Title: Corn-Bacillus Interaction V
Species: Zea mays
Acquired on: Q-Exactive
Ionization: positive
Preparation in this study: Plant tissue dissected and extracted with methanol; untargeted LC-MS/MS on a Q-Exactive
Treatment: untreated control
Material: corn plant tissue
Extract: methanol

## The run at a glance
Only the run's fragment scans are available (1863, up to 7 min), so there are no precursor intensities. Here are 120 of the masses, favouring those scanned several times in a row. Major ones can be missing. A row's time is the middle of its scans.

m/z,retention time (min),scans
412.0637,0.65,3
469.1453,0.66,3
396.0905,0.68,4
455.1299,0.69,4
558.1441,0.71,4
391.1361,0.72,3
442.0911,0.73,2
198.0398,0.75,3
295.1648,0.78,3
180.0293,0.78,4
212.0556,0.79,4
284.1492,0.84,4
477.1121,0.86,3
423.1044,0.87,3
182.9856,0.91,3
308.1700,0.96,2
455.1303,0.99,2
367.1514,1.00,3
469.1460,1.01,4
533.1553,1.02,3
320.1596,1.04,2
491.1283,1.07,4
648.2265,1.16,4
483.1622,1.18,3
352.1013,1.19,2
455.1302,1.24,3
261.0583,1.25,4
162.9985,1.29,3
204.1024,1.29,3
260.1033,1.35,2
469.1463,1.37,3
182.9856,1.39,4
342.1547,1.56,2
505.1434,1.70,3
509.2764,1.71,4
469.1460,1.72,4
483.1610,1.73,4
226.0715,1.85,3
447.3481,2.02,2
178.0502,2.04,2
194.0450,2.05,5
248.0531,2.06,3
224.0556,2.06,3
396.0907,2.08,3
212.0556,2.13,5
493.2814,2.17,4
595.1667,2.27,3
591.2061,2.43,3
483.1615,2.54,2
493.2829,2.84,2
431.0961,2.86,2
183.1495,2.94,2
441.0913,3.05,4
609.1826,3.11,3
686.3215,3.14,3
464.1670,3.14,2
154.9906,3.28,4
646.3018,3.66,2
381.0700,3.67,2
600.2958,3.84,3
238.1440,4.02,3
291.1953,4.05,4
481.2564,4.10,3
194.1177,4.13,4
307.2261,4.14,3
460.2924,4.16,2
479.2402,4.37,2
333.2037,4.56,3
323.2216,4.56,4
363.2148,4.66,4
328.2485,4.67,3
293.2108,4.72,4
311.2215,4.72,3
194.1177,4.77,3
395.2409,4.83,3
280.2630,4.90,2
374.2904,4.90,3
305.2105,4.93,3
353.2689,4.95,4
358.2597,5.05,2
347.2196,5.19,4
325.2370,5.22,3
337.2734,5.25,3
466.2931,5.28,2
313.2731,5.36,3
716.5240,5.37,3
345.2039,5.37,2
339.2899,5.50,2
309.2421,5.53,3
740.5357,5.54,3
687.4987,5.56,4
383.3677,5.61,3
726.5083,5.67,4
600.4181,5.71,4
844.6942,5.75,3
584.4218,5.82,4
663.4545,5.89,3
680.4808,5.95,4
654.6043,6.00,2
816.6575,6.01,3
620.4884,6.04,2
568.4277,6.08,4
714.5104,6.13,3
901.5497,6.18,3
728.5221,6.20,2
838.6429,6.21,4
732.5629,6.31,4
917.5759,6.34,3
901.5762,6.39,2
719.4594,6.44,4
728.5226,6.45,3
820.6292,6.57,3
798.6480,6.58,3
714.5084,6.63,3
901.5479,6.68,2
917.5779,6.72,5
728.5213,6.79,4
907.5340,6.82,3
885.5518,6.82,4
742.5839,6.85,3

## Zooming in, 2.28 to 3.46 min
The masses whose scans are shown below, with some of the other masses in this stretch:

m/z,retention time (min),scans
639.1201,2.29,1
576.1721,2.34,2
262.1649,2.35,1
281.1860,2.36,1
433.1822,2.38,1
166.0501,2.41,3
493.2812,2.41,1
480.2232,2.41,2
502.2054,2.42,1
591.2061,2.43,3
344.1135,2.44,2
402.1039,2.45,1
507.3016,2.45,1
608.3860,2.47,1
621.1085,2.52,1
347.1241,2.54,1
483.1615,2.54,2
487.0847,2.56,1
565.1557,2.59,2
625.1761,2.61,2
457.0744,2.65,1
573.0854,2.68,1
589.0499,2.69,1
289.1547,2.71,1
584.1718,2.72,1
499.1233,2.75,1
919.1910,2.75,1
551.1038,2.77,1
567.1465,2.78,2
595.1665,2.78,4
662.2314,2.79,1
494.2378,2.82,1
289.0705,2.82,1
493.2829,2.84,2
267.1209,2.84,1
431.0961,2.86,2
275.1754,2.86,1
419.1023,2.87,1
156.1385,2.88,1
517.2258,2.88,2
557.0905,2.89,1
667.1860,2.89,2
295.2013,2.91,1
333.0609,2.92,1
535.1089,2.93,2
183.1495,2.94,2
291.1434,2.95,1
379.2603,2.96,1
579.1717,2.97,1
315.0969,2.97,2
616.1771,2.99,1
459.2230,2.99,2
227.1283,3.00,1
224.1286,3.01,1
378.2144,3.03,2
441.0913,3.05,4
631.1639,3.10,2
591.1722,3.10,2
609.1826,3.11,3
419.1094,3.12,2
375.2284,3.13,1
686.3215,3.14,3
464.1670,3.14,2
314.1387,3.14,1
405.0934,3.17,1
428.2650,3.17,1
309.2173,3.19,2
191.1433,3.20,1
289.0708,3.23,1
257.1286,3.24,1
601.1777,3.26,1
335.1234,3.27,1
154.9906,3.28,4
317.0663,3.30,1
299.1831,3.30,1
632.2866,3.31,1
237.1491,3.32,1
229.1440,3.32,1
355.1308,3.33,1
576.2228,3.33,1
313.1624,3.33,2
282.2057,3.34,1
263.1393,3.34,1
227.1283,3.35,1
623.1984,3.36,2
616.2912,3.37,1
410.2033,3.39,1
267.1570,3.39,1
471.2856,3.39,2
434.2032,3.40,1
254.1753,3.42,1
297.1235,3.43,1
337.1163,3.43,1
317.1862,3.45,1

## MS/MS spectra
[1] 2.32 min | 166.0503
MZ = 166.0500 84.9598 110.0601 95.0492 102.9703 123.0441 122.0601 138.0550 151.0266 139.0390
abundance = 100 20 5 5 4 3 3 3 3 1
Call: Ion formula C8H8NO3+; adduct and structure open. May be an in-source fragment.

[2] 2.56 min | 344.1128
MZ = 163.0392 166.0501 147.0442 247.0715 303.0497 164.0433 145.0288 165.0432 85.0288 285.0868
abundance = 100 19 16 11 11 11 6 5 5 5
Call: Ion formula probably C18H18NO6+. Another ion of the same compound would help confirm this.
Annotated peaks: 85.0288 = C4H5O2+; 145.0288 = C9H5O2+; 147.0442 = C9H7O2+; 163.0392 = C9H7O3+; 166.0501 = C8H8NO3+

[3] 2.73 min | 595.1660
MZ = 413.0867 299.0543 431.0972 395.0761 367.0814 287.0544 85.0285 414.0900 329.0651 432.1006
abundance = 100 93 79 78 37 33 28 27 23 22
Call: Ion formula C27H31O15+; adduct and structure open.
Annotated peaks: 85.0285 = C4H5O2+; 287.0544 = C15H11O6+; 299.0543 = C16H11O6+; 329.0651 = C17H13O7+; 367.0814 = C20H15O7+; 413.0867 = C21H17O9+; 431.0972 = C21H19O10+

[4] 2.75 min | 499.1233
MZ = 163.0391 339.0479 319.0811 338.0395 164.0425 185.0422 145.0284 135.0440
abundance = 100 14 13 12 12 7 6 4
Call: Ion formula C25H23O11+; adduct and structure open. Class: Organooxygen compounds.
Annotated peaks: 135.0440 = C8H7O2+; 145.0284 = C9H5O2+; 163.0391 = C9H7O3+; 319.0811 = C16H15O7+

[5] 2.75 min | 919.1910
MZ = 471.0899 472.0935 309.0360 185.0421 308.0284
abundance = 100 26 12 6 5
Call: Ion formula C42H40NaO22+; adduct and structure open.
Annotated peaks: 185.0421 = C6H10NaO5+; 309.0360 = C15H10NaO6+; 471.0899 = C21H20NaO11+

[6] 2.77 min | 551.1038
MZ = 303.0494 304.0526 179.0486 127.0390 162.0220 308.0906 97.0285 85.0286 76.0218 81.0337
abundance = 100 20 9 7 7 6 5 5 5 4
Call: C24H22O15, [M+H]+: Quercetin 3-O-malonylglucoside or an isomer (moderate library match). O=C(O)CC(=O)OCC1OC(Oc2c(-c3ccc(O)c(O)c3)oc3cc(O)cc(O)c3c2=O)C(O)C(O)C1O.
Annotated peaks: 81.0337 = C5H5O+; 85.0286 = C4H5O2+; 97.0285 = C5H5O2+; 127.0390 = C6H7O3+; 303.0494 = C15H11O7+

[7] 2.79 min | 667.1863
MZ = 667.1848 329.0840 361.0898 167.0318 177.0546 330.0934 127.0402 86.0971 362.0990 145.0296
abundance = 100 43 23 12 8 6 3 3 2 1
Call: Ion C28H36NaO17+, likely [M+Na]+ of C28H36O17; structure open. Class: Carboxylic acids and derivatives.
Annotated peaks: 167.0318 = C6H8NaO4+; 177.0546 = C10H9O3+; 329.0840 = C12H18NaO9+; 361.0898 = C16H18NaO8+; 667.1848 = C28H36NaO17+ precursor

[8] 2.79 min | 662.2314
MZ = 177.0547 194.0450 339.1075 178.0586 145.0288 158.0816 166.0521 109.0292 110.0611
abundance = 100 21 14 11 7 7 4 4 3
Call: Ion formula C28H40NO17+; adduct and structure open.
Annotated peaks: 145.0288 = C9H5O2+; 158.0816 = C7H12NO3+; 177.0547 = C10H9O3+; 194.0450 = C9H8NO4+; 339.1075 = C16H19O8+

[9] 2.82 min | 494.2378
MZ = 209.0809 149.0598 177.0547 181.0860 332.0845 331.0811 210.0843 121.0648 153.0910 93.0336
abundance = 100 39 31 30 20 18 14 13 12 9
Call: Ion C25H36NO9+, likely [M+NH4]+ of C25H32O9; structure open.
Annotated peaks: 93.0336 = C6H5O+; 121.0648 = C8H9O+; 149.0598 = C9H9O2+; 153.0910 = C9H13O2+; 177.0547 = C10H9O3+; 181.0860 = C10H13O3+; 209.0809 = C11H13O4+
Structure candidates for C25H32O9 [M+NH4]+, most likely first: COc1cc(C(OC(C)=O)C(C)Oc2c(OC)cc(C=CCO)cc2OC)cc(OC)c1OC, p=0.12; other, p=0.88

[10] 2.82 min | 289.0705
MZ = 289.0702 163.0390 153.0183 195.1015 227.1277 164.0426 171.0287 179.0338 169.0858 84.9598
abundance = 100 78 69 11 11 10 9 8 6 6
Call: Eriodictyol, C15H12O6, [M+H]+, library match (level 2). SMILES O=C1CC(c2ccc(O)c(O)c2)Oc2cc(O)cc(O)c21 Ambiguous: 3-(3,4-Dihydroxyphenyl)-1-(2,4,6-trihydroxyphenyl)prop-2-en-1-one (O=C(C=Cc1ccc(O)c(O)c1)c1c(O)cc(O)cc1O) fits too.
Annotated peaks: 153.0183 = C7H5O4+; 163.0390 = C9H7O3+; 171.0287 = C7H7O5+; 179.0338 = C9H7O4+; 289.0702 = C15H13O6+ precursor

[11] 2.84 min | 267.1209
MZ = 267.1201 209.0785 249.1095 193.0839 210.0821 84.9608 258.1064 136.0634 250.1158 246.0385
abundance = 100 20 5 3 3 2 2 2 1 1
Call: Ion C12H20NaO5+, likely [M+Na]+ of C12H20O5; structure open.
Annotated peaks: 193.0839 = C9H14NaO3+ (loss of C3H6O2); 209.0785 = C9H14NaO4+ (loss of C3H6O); 249.1095 = C12H18NaO4+ (loss of H2O); 267.1201 = C12H20NaO5+ precursor

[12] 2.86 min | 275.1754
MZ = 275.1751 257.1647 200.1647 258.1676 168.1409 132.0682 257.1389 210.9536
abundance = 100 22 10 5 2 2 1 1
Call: Ion formula C16H23N2O2+; adduct and structure open.
Annotated peaks: 257.1647 = C16H21N2O+ (loss of H2O); 275.1751 = C16H23N2O2+ precursor

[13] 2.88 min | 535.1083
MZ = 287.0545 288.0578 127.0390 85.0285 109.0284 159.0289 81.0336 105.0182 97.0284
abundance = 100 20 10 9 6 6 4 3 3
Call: [M+H]+ of C24H22O14; probably UNII-Y21Y84KXUM, O=C(O)CC(=O)OCC1OC(Oc2c(-c3ccc(O)cc3)oc3cc(O)cc(O)c3c2=O)C(O)C(O)C1O or a near isomer.
Annotated peaks: 85.0285 = C4H5O2+; 109.0284 = C6H5O2+; 127.0390 = C6H7O3+; 159.0289 = C6H7O5+; 287.0545 = C15H11O6+

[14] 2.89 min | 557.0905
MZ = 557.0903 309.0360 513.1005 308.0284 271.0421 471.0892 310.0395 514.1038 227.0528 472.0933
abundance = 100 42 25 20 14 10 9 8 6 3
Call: Appears at about the same time as scan 13, and the two masses fit one molecule, C24H22O14, as [M+H]+ there and [M+Na]+ here. The ion is then C24H22NaO14+.
Annotated peaks: 227.0528 = C8H12NaO6+; 271.0421 = C9H12NaO8+; 308.0284 = C15H9NaO6+•; 309.0360 = C15H10NaO6+; 471.0892 = C21H20NaO11+ (loss of C3H2O3); 513.1005 = C23H22NaO12+ (loss of CO2); 557.0903 = C24H22NaO14+ precursor

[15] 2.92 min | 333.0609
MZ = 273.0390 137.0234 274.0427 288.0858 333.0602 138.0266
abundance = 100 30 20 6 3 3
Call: Ion C16H13O8+, likely [M+H]+ of C16H12O8; structure open.
Annotated peaks: 137.0234 = C7H5O3+; 273.0390 = C14H9O6+ (loss of C2H4O2); 333.0602 = C16H13O8+ precursor
Structure candidates for C16H12O8 [M+H]+, most likely first: COC(=O)C12Oc3cccc(O)c3C(=O)C1=C(O)OC=C(C)C2=O, p=0.13; COC1(C(=O)c2ccc(O)c(O)c2)Oc2cc(O)cc(O)c2C1=O, p=0.04; Xanthepinone, COC(=O)C1(O)C(=O)C(C)=COc2oc3cccc(O)c3c(=O)c21, p=0.03; other, p=0.80

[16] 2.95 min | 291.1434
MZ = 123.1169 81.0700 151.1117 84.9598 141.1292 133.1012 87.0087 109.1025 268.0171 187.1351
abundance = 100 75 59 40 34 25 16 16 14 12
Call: Low-mass fragments fit 151.1117 C10H15O+, 123.1169 C9H15+, 81.0700 C6H9+. Formula candidates: C13H23O7+ 0.49. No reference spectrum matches.

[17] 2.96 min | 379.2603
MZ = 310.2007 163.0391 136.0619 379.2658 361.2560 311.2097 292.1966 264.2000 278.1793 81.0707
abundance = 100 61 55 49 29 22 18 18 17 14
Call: Low-mass fragments fit 136.0619 C5H6N5+, 81.0707 C6H9+. No confident formula. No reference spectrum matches.

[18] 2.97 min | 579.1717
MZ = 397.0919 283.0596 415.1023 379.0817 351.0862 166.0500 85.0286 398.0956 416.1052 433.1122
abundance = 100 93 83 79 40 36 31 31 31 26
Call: Tentative: isovitexin 2''-O-rhamnoside (C27H30O14, [M+H]+), CC1OC(OC2C(c3c(O)cc4oc(-c5ccc(O)cc5)cc(=O)c4c3O)OC(CO)C(O)C2O)C(O)C(O)C1O, or a close isomer. Ambiguous: Vitexin-2''-O-rhamnoside (CC1OC(OC2C(c3c(O)cc(O)c4c(=O)cc(-c5ccc(O)cc5)oc34)OC(CO)C(O)C2O)C(O)C(O)C1O) fits too.
Annotated peaks: 85.0286 = C4H5O2+; 283.0596 = C16H11O5+; 351.0862 = C20H15O6+; 397.0919 = C21H17O8+; 415.1023 = C21H19O9+; 433.1122 = C21H21O10+

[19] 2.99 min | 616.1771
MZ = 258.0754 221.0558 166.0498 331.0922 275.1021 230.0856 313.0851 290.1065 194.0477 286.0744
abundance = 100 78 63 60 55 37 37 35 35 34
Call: No confident formula. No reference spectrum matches.

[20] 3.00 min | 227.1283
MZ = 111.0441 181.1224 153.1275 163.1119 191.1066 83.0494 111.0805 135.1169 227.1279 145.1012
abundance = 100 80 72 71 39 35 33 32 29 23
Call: Ion C12H19O4+, likely [M+H]+ of C12H18O4; structure open.
Annotated peaks: 83.0494 = C5H7O+; 111.0441 = C6H7O2+; 111.0805 = C7H11O+; 135.1169 = C10H15+ (loss of C2H4O4); 145.1012 = C11H13+; 153.1275 = C10H17O+ (loss of C2H2O3); 163.1119 = C11H15O+ (loss of CH2O2 + H2O); 181.1224 = C11H17O2+ (loss of CH2O2); 191.1066 = C12H15O2+ (loss of 2 H2O); 227.1279 = C12H19O4+ precursor

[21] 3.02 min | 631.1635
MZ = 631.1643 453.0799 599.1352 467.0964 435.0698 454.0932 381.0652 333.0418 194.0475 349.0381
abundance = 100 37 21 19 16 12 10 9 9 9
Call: Ion formula C28H32NaO15+; adduct and structure open.
Annotated peaks: 333.0418 = C10H14NaO11+; 349.0381 = C10H14NaO12+; 435.0698 = C21H16NaO9+; 453.0799 = C21H18NaO10+; 467.0964 = C22H20NaO10+; 599.1352 = C27H28NaO14+ (loss of CH4O); 631.1643 = C28H32NaO15+ precursor

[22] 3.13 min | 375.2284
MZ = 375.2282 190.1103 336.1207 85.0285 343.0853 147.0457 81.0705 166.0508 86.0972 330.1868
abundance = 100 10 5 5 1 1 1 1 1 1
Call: Ion formula probably C21H31N2O4+. Another ion of the same compound would help confirm this.
Annotated peaks: 81.0705 = C6H9+; 85.0285 = C4H5O2+; 86.0972 = C5H12N+; 166.0508 = C8H8NO3+; 190.1103 = C11H14N2O+•; 375.2282 = C21H31N2O4+ precursor

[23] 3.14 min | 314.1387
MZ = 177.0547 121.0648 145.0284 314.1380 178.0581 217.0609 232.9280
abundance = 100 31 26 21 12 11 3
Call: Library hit: feruloyltyramine; C18H19NO4; [M+H]+; COc1cc(C=CC(=O)NCCc2ccc(O)cc2)ccc1O.
Annotated peaks: 121.0648 = C8H9O+ (*CCc1ccc(O)cc1); 145.0284 = C9H5O2+; 177.0547 = C10H9O3+ feruloyl acylium; 314.1380 = C18H20NO4+ precursor

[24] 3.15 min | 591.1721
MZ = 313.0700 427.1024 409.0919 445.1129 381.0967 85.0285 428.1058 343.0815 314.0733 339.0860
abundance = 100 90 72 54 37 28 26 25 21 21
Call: Ion C28H31O14+, likely [M+H]+ of C28H30O14; structure open.
Annotated peaks: 85.0285 = C4H5O2+; 313.0700 = C17H13O6+; 339.0860 = C19H15O6+; 343.0815 = C18H15O7+; 381.0967 = C21H17O7+; 409.0919 = C22H17O8+; 427.1024 = C22H19O9+; 445.1129 = C22H21O10+
Structure candidates for C28H30O14 [M+H]+, most likely first: COc1cc(-c2cc(=O)c3c(O)c(C4OC(C)C(O)C(=O)C4OC4OC(C)C(O)C(O)C4O)c(O)cc3o2)ccc1O (in silico), p=0.13; other, p=0.87

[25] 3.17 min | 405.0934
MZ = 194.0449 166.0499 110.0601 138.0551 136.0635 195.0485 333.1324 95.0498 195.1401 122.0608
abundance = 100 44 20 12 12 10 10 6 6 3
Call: Low-mass fragments fit 138.0551 C7H8NO2+, 110.0601 C6H8NO+, 95.0498 C6H7O+. No confident formula. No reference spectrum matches.

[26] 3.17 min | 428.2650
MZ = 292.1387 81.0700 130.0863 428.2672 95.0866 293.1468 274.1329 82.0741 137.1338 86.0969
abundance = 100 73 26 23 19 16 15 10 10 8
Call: Ion formula probably C22H38NO7+.
Annotated peaks: 81.0700 = C6H9+; 86.0969 = C5H12N+; 95.0866 = C7H11+; 130.0863 = C6H12NO2+; 292.1387 = C12H22NO7+; 428.2672 = C22H38NO7+ precursor

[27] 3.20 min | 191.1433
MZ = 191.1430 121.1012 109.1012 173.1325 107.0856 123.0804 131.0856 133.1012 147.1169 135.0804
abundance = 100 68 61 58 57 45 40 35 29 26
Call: Ion formula C13H19O+; adduct and structure open.
Annotated peaks: 107.0856 = C8H11+ (loss of C5H8O); 109.1012 = C8H13+ (loss of C5H6O); 121.1012 = C9H13+ (loss of C4H6O); 123.0804 = C8H11O+ (loss of C5H8); 131.0856 = C10H11+ (loss of C3H8O); 133.1012 = C10H13+ (loss of C3H6O); 135.0804 = C9H11O+ (loss of C4H8); 147.1169 = C11H15+ (loss of C2H4O); 173.1325 = C13H17+ (loss of H2O); 191.1430 = C13H19O+ precursor

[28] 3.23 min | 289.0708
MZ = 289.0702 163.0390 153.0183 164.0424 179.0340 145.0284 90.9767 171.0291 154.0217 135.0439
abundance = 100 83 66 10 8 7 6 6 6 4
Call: [M+H]+, C15H12O6, O=C1CC(c2ccc(O)c(O)c2)Oc2cc(O)cc(O)c21, Eriodictyol [level 2] Ambiguous: 3-(3,4-Dihydroxyphenyl)-1-(2,4,6-trihydroxyphenyl)prop-2-en-1-one (O=C(C=Cc1ccc(O)c(O)c1)c1c(O)cc(O)cc1O) fits too.
Annotated peaks: 135.0439 = C8H7O2+; 145.0284 = C9H5O2+; 153.0183 = C7H5O4+; 163.0390 = C9H7O3+; 171.0291 = C7H7O5+; 179.0340 = C9H7O4+; 289.0702 = C15H13O6+ precursor

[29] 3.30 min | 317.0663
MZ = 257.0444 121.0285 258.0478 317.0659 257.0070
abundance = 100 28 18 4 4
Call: Losses from the precursor: C2H4O2 to 257.0444. Formula candidates: C16H13O7+ 0.75. If right, neutral C16H12O7, [M+H]+. Under C16H13O7+: fragments: 257.0444 C14H9O5+, 121.0285 C7H5O2+. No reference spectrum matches.

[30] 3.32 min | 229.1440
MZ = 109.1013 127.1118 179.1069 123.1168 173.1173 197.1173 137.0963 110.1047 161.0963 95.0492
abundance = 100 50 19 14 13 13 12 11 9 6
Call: Ion C12H21O4+, likely [M+H]+ of C12H20O4; structure open.
Annotated peaks: 95.0492 = C6H7O+; 109.1013 = C8H13+; 123.1168 = C9H15+; 127.1118 = C8H15O+; 137.0963 = C9H13O+ (loss of C3H8O3); 161.0963 = C11H13O+; 173.1173 = C9H17O3+ (loss of C3H4O); 179.1069 = C11H15O2+; 197.1173 = C11H17O3+ (loss of CH4O)

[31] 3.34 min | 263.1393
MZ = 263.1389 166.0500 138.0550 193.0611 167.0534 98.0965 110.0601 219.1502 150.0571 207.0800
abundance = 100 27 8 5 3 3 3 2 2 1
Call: Ion C14H19N2O3+, likely [M+H]+ of C14H18N2O3; structure open. Class: Benzodiazepines.
Annotated peaks: 98.0965 = C6H12N+; 110.0601 = C6H8NO+; 138.0550 = C7H8NO2+; 166.0500 = C8H8NO3+ (loss of C6H11N); 193.0611 = C9H9N2O3+ (loss of C5H10); 219.1502 = C13H19N2O+ (loss of CO2); 263.1389 = C14H19N2O3+ precursor

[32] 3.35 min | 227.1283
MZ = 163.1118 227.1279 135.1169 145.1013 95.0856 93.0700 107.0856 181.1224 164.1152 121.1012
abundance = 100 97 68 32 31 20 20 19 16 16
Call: Ion C12H19O4+, likely [M+H]+ of C12H18O4; structure open.
Annotated peaks: 93.0700 = C7H9+; 95.0856 = C7H11+; 107.0856 = C8H11+; 121.1012 = C9H13+; 135.1169 = C10H15+ (loss of C2H4O4); 145.1013 = C11H13+; 163.1118 = C11H15O+ (loss of CH2O2 + H2O); 181.1224 = C11H17O2+ (loss of CH2O2); 227.1279 = C12H19O4+ precursor

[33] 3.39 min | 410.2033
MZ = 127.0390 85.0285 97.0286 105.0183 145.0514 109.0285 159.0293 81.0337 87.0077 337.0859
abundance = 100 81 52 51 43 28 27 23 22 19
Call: Ion formula C17H32NO10+; adduct and structure open.
Annotated peaks: 81.0337 = C5H5O+; 85.0285 = C4H5O2+; 87.0077 = C3H3O3+; 97.0286 = C5H5O2+; 105.0183 = C3H5O4+; 109.0285 = C6H5O2+; 127.0390 = C6H7O3+; 159.0293 = C6H7O5+

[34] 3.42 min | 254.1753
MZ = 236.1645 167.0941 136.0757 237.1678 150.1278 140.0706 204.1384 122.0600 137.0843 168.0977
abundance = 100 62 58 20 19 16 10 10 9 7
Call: Ion C14H24NO3+, likely [M+H]+ of C14H23NO3; structure open.
Annotated peaks: 122.0600 = C7H8NO+; 136.0757 = C8H10NO+; 140.0706 = C7H10NO2+; 150.1278 = C10H16N+; 167.0941 = C9H13NO2+•; 204.1384 = C13H18NO+; 236.1645 = C14H22NO2+ (loss of H2O)

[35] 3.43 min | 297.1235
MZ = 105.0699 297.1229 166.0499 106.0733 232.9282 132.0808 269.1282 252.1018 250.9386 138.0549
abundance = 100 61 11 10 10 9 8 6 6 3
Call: Ion formula probably C17H17N2O3+.
Annotated peaks: 105.0699 = C8H9+; 132.0808 = C9H10N+; 166.0499 = C8H8NO3+; 252.1018 = C16H14NO2+ (loss of CH3NO); 269.1282 = C16H17N2O2+ (loss of CO); 297.1229 = C17H17N2O3+ precursor
Structure candidates, most likely first: CCc1cc(=O)oc2nc(CCc3ccccc3)[nH]c(=O)c12 as [M+H]+, p=0.05; COc1cc2c(cc1O)N=CC1CC3C=CC=CC3N1C2=O as [M+H]+, p=0.04; O=C(O)C1=CC(=CC=NCCc2ccccc2)CC(C(=O)O)N1 as [M+H-H2O]+, p=0.04; other, p=0.87

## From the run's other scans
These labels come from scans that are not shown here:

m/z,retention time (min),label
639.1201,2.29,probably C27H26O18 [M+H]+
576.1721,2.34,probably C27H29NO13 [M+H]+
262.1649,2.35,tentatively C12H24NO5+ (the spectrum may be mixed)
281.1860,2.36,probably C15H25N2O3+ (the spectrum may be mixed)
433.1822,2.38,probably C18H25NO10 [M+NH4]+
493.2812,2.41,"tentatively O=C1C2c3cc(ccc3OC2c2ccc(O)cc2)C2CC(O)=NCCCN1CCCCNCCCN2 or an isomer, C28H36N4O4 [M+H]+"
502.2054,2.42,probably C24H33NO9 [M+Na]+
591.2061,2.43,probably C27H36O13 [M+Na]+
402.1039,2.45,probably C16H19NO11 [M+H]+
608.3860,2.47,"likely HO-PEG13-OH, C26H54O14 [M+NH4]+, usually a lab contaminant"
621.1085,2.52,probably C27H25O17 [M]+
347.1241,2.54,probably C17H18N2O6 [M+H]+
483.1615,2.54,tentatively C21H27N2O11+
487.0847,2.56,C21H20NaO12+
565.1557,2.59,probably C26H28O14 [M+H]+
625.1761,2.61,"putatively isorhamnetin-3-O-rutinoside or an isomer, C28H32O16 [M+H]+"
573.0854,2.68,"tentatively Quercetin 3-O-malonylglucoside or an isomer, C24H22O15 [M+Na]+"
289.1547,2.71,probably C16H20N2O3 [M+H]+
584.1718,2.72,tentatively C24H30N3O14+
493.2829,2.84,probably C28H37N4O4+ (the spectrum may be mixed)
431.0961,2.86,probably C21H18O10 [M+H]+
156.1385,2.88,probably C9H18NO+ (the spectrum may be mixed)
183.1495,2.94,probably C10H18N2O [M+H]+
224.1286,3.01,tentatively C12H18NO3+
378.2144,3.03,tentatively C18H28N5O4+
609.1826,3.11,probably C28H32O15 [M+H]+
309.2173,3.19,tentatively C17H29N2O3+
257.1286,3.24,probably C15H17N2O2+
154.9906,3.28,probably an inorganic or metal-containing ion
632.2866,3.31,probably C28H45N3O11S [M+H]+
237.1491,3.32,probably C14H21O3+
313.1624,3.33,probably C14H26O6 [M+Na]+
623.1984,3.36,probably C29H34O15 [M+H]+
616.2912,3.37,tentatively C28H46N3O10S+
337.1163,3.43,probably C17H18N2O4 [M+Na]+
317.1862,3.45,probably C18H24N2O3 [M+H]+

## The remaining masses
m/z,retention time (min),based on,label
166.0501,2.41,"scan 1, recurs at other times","probably C8H8NO3+ (perhaps background, or a peak's tail)"
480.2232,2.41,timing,probably [M+H]+ of the molecule that gives 502.2054 (C24H33NO9)
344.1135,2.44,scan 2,tentatively C18H18NO6+
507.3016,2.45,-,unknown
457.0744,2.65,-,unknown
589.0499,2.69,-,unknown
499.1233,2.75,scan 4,C25H23O11+
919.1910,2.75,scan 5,C42H40NaO22+
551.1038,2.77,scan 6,"tentatively Quercetin 3-O-malonylglucoside or an isomer, C24H22O15 [M+H]+"
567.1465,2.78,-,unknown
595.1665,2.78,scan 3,C27H31O15+
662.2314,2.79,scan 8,C28H40NO17+
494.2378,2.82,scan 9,probably C25H32O9 [M+NH4]+
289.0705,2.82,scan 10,"putatively Eriodictyol or an isomer, C15H12O6 [M+H]+"
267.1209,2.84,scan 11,probably C12H20O5 [M+Na]+
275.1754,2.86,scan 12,C16H23N2O2+
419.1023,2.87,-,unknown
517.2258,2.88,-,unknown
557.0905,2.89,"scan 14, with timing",probably [M+Na]+ of the molecule that gives 535.1089 (likely UNII-Y21Y84KXUM or an isomer)
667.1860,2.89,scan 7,probably C28H36O17 [M+Na]+
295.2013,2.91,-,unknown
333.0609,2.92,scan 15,probably C16H12O8 [M+H]+
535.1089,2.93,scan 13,"likely UNII-Y21Y84KXUM or an isomer, C24H22O14 [M+H]+"
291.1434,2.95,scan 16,unknown
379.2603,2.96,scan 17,unknown
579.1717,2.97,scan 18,"tentatively isovitexin 2''-O-rhamnoside or an isomer, C27H30O14 [M+H]+"
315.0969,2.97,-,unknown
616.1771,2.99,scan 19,unknown
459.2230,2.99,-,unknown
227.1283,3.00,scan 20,probably C12H18O4 [M+H]+
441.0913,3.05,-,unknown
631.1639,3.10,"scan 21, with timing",probably [M+Na]+ of the molecule that gives 609.1826 (C28H32O15)
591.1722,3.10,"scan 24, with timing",probably [M+H-H2O]+ of the molecule that gives 609.1826 (C28H32O15)
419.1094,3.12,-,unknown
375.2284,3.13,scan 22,tentatively C21H31N2O4+
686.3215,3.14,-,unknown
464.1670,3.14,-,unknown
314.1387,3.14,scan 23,"putatively feruloyltyramine, C18H19NO4 [M+H]+"
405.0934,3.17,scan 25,unknown
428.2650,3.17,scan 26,tentatively C22H38NO7+
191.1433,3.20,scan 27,C13H19O+
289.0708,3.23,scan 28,"putatively Eriodictyol or an isomer, C15H12O6 [M+H]+"
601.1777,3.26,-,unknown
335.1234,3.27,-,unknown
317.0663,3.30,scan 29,unknown
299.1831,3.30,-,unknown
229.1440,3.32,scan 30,probably C12H20O4 [M+H]+
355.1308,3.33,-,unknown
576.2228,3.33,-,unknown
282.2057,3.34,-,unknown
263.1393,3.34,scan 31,probably C14H18N2O3 [M+H]+
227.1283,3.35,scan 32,probably C12H18O4 [M+H]+
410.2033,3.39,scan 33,C17H32NO10+
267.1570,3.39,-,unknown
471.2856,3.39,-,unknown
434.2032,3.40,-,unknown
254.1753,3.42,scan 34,probably C14H23NO3 [M+H]+
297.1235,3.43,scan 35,tentatively C17H17N2O3+

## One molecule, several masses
- At 2.42 min, 2 masses probably come from one molecule, C24H33NO9: 502.2054 [M+Na]+ and 480.2232 [M+H]+.
- At 2.93 min, 2 masses probably come from one molecule, likely UNII-Y21Y84KXUM or an isomer (C24H22O14): 535.1089 [M+H]+ and 557.0905 [M+Na]+.
- At 3.11 min, 3 masses probably come from one molecule, C28H32O15: 609.1826 [M+H]+, 631.1639 [M+Na]+ and 591.1722 [M+H-H2O]+.